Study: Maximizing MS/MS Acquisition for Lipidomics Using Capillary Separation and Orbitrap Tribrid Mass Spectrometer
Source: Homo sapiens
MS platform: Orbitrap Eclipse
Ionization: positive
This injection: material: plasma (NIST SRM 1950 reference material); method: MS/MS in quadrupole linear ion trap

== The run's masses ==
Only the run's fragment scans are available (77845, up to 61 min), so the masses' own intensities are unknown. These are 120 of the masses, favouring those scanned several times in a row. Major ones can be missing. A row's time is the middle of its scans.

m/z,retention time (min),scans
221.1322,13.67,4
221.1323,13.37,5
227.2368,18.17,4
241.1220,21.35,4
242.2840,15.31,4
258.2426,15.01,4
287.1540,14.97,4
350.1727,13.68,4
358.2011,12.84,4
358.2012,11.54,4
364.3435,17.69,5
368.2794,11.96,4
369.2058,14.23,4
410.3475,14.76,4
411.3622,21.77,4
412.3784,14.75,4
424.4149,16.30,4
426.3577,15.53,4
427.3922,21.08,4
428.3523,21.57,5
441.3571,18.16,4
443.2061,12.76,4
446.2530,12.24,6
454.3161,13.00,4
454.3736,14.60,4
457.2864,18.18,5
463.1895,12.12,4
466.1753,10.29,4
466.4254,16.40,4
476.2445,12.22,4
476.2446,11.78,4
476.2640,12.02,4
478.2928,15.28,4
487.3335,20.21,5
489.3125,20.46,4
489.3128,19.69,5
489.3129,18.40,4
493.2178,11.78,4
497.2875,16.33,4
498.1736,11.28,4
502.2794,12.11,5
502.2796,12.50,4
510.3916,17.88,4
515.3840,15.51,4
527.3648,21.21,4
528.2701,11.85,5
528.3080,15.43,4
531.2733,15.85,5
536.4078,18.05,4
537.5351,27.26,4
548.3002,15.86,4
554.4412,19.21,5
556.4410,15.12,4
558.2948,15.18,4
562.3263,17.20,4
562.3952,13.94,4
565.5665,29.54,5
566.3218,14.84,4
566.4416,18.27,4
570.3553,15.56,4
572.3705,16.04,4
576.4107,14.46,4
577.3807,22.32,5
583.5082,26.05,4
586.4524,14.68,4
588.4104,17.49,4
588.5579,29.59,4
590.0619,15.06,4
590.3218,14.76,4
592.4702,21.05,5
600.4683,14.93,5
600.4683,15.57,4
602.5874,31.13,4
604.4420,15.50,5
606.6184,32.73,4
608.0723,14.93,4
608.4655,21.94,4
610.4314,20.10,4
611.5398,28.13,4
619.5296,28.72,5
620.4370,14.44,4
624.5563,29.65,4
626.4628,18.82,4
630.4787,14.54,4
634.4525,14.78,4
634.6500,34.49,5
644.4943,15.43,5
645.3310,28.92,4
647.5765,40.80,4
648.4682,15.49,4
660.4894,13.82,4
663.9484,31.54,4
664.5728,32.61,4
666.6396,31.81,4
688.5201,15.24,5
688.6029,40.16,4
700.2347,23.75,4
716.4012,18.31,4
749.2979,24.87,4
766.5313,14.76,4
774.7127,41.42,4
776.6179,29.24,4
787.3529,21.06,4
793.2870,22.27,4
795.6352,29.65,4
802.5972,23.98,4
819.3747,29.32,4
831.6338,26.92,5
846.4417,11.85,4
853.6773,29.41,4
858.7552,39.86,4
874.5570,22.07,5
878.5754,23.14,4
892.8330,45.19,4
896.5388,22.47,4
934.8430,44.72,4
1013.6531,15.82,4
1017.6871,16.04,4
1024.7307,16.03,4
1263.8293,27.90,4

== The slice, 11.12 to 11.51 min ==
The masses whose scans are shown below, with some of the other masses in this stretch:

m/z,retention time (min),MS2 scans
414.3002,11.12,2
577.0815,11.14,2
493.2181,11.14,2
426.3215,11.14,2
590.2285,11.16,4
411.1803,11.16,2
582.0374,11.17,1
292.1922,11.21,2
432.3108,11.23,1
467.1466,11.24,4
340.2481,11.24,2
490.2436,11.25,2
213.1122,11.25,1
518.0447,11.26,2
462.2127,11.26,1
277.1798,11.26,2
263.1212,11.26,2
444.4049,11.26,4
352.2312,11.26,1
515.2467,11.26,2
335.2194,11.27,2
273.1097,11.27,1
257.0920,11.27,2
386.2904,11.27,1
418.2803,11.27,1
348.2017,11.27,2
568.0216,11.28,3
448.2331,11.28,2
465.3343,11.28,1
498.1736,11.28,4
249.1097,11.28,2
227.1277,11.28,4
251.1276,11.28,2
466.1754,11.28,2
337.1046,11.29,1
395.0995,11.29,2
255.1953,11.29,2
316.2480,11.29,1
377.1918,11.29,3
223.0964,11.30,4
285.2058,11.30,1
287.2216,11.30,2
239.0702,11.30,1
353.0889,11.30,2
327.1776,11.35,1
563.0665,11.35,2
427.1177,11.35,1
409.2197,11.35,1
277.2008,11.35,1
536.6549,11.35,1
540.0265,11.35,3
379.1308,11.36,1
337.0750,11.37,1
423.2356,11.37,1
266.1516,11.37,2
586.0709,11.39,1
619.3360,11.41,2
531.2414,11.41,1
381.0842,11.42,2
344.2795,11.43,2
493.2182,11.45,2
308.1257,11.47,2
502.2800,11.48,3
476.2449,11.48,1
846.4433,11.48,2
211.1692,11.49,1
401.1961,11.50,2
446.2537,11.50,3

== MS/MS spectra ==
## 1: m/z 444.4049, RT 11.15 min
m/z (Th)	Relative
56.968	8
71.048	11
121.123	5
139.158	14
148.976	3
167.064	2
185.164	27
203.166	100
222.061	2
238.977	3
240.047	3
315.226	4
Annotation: Best ion formula, uncertain: C26H54NO4+. Confidence 0.89.
Peak formulas, by exact mass: m/z 71.048 C4H7O+; m/z 203.166 C14H21N+•

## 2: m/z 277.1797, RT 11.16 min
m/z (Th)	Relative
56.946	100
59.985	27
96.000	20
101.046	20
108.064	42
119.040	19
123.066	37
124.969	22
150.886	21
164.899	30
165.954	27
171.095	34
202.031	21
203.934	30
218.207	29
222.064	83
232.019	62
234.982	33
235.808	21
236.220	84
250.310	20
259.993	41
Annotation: Best ion formula, uncertain: C17H25O3+. Another ion of the same compound would help confirm this. Much of the strong signal is not assigned to this ion.

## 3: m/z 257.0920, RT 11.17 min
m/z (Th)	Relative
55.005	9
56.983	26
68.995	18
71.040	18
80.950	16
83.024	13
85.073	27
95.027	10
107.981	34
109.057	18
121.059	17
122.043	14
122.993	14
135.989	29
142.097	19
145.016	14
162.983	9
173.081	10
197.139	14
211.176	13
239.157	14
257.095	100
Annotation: Formula: undetermined. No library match.

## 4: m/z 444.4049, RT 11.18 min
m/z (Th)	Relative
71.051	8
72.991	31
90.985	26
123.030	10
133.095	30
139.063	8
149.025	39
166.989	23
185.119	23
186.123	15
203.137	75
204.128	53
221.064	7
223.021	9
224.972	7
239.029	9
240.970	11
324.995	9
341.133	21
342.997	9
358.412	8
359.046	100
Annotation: Best ion formula, uncertain: C26H54NO4+. Much of the strong signal is not assigned to this ion.

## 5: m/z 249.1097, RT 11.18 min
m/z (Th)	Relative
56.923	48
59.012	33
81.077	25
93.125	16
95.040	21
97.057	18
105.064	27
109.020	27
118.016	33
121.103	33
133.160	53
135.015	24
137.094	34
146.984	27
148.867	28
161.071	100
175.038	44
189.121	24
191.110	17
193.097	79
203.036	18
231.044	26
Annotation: Formula: undetermined. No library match.

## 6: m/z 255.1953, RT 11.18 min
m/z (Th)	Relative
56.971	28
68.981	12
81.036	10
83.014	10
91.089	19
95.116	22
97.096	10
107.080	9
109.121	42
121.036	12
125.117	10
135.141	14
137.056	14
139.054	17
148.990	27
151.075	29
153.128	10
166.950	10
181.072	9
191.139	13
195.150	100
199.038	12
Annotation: Formula: undetermined. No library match.

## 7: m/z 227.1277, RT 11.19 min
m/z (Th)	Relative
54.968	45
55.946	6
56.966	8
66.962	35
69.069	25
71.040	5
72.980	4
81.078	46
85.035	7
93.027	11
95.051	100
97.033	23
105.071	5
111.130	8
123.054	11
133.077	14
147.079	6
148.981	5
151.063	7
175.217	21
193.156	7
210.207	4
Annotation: Ion formula C12H19O4+; adduct and structure open. A better scan would help confirm this. Much of the strong signal is not assigned to this ion.

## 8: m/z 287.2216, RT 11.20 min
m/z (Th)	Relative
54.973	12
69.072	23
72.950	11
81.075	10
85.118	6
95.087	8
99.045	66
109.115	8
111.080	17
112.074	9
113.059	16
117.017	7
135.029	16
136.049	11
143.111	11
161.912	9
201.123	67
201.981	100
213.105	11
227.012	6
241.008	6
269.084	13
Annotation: Best ion formula, uncertain: C16H31O4+. Much of the strong signal is not assigned to this ion.

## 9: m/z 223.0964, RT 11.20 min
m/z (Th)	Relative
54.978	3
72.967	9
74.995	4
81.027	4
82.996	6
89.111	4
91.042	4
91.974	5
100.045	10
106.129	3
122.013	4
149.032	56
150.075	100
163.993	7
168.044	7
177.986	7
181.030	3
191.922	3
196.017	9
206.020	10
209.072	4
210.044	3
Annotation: Best ion formula, uncertain: C12H15O4+. Much of the strong signal is not assigned to this ion.

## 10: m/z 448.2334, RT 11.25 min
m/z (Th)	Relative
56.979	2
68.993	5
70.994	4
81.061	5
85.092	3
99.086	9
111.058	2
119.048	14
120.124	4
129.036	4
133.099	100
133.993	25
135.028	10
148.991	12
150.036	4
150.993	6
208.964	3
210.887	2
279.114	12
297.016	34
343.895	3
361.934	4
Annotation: Best ion formula, uncertain: C24H34NO7+. A better scan would help confirm this. Much of the strong signal is not assigned to this ion.

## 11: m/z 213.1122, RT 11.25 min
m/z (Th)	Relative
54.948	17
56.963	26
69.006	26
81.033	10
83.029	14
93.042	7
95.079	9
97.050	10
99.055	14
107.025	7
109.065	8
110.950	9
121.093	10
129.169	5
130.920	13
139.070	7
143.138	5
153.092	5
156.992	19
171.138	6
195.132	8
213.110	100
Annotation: Formula: undetermined. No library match.

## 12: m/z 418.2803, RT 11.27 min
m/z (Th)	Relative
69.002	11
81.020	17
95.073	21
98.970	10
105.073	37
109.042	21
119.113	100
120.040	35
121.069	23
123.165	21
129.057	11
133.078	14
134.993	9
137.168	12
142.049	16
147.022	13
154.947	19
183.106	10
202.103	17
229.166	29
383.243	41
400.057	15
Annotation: Mass differences fit H2O + NH3 to 383.243. Formula: undetermined. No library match.

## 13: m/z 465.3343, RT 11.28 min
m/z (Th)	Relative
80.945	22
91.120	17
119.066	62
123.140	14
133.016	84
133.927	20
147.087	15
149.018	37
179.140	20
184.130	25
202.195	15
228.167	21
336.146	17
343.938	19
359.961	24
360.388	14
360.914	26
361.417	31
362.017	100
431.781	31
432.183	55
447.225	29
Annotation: Formula: undetermined. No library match.

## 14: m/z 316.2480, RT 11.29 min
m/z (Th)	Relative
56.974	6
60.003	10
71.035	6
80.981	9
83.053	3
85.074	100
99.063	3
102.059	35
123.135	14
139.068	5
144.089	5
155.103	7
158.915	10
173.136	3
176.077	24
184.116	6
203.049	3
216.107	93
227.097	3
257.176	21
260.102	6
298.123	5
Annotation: Best ion formula, uncertain: C17H34NO4+.

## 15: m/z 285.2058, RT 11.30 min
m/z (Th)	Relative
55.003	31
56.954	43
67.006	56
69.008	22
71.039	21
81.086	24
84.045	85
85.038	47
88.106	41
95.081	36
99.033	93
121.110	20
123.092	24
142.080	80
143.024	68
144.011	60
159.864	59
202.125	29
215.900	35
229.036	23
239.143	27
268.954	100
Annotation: Formula: undetermined. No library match.

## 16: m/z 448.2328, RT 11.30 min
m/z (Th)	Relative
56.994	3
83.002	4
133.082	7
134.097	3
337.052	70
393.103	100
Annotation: Ion formula C24H34NO7+; adduct and structure open. A better scan would help confirm this. Much of the strong signal is not assigned to this ion.

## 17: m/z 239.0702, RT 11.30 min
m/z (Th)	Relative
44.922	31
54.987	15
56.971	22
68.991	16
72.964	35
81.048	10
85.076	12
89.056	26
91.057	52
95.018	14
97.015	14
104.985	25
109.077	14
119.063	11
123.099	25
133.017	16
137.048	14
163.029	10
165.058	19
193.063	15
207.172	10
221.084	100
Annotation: Mass differences fit CH2O2 to 193.063. Formula: undetermined. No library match.

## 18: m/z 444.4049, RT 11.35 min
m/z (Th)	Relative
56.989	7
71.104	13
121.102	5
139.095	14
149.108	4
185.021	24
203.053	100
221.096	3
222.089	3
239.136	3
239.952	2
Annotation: Ion formula C26H54NO4+; adduct and structure open. A better scan would help confirm this. Much of the strong signal is not assigned to this ion.

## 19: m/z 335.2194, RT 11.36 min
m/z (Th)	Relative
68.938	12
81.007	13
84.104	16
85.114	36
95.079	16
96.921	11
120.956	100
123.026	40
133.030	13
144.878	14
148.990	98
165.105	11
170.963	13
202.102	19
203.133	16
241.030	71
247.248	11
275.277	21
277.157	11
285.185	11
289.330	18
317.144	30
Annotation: Best ion formula, uncertain: C18H32NaO4+. Another ion of the same compound would help confirm this.

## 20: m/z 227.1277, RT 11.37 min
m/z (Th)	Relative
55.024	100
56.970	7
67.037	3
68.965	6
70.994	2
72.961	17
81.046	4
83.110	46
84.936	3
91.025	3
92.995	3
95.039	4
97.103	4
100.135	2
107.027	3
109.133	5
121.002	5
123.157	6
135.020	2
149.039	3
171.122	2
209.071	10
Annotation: Ion formula C12H19O4+; adduct and structure open. A better scan would help confirm this. Much of the strong signal is not assigned to this ion.

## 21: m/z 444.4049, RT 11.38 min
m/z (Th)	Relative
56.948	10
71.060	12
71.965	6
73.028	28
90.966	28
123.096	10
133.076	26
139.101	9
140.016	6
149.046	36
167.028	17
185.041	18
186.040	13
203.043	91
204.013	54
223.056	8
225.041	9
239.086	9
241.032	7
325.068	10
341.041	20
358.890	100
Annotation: Best ion formula, uncertain: C26H54NO4+. Much of the strong signal is not assigned to this ion.

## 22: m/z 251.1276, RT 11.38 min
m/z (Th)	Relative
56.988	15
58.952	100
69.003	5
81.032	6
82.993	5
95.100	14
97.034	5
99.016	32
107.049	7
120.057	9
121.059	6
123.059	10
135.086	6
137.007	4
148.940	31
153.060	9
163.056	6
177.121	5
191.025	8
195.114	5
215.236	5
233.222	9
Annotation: Best ion formula, uncertain: C14H19O4+. Much of the strong signal is not assigned to this ion.

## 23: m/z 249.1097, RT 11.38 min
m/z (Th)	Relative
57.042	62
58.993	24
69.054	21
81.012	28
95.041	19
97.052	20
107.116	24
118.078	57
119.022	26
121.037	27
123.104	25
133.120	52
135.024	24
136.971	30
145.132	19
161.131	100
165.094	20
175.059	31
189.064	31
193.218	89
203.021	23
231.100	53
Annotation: Best ion formula, uncertain: C12H18NaO4+. Another ion of the same compound would help confirm this.

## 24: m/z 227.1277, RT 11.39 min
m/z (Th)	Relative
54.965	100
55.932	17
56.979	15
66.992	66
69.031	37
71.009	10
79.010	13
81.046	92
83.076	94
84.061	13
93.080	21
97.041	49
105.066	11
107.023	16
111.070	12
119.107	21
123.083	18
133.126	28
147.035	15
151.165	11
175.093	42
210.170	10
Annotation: Best ion formula, uncertain: C12H19O4+. Much of the strong signal is not assigned to this ion.

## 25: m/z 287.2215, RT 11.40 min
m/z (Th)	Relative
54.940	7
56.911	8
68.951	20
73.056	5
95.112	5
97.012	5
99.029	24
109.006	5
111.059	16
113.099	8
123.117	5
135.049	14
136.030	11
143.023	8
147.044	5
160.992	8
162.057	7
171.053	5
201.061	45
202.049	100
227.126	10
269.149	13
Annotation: Best ion formula, uncertain: C16H31O4+. Much of the strong signal is not assigned to this ion.

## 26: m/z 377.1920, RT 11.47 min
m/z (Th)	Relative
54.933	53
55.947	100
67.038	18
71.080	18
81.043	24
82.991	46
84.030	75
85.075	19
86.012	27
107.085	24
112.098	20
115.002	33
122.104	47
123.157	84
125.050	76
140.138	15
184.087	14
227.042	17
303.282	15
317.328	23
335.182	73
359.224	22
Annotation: Formula: undetermined. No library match.

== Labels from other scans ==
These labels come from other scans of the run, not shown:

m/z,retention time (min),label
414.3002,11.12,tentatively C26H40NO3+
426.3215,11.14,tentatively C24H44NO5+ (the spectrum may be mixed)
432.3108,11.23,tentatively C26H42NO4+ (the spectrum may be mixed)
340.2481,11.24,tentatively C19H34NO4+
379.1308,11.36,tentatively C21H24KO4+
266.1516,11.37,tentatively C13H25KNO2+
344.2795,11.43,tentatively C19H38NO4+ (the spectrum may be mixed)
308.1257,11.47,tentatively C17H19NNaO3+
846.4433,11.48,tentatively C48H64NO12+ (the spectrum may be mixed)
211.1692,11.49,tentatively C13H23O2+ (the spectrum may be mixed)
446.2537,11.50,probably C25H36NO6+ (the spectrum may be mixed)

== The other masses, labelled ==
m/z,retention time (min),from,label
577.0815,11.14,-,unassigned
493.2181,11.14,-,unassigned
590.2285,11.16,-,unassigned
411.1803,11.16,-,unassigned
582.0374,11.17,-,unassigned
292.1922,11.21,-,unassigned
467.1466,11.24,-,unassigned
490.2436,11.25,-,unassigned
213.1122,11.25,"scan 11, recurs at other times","unassigned (perhaps background, or a peak's tail)"
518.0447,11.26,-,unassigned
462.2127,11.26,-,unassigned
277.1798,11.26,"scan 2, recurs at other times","tentatively C17H25O3+ (the spectrum may be mixed) (perhaps background, or a peak's tail)"
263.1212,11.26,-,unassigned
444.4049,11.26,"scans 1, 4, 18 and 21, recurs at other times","tentatively C26H54NO4+ (perhaps background, or a peak's tail)"
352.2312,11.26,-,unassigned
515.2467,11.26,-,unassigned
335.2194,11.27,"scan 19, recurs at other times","tentatively C18H32NaO4+ (perhaps background, or a peak's tail)"
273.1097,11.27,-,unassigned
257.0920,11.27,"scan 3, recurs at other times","unassigned (perhaps background, or a peak's tail)"
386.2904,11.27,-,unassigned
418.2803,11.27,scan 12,unassigned
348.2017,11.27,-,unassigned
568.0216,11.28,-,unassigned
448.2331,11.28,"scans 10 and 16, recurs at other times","tentatively C24H34NO7+ (the spectrum may be mixed) (perhaps background, or a peak's tail)"
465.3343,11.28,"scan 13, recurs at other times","unassigned (perhaps background, or a peak's tail)"
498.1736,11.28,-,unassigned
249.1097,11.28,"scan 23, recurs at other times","tentatively C12H18NaO4+ (perhaps background, or a peak's tail)"
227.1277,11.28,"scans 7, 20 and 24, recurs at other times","probably C12H19O4+ (the spectrum may be mixed) (perhaps background, or a peak's tail)"
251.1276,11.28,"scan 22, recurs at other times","tentatively C14H19O4+ (the spectrum may be mixed) (perhaps background, or a peak's tail)"
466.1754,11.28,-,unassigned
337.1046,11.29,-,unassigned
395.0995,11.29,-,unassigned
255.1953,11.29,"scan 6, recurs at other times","unassigned (perhaps background, or a peak's tail)"
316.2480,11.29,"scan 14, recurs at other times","tentatively C17H34NO4+ (perhaps background, or a peak's tail)"
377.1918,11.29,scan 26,unassigned
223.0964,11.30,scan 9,tentatively C12H15O4+ (the spectrum may be mixed)
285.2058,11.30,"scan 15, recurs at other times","unassigned (perhaps background, or a peak's tail)"
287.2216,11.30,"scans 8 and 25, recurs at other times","tentatively C16H31O4+ (the spectrum may be mixed) (perhaps background, or a peak's tail)"
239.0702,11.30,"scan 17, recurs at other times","unassigned (perhaps background, or a peak's tail)"
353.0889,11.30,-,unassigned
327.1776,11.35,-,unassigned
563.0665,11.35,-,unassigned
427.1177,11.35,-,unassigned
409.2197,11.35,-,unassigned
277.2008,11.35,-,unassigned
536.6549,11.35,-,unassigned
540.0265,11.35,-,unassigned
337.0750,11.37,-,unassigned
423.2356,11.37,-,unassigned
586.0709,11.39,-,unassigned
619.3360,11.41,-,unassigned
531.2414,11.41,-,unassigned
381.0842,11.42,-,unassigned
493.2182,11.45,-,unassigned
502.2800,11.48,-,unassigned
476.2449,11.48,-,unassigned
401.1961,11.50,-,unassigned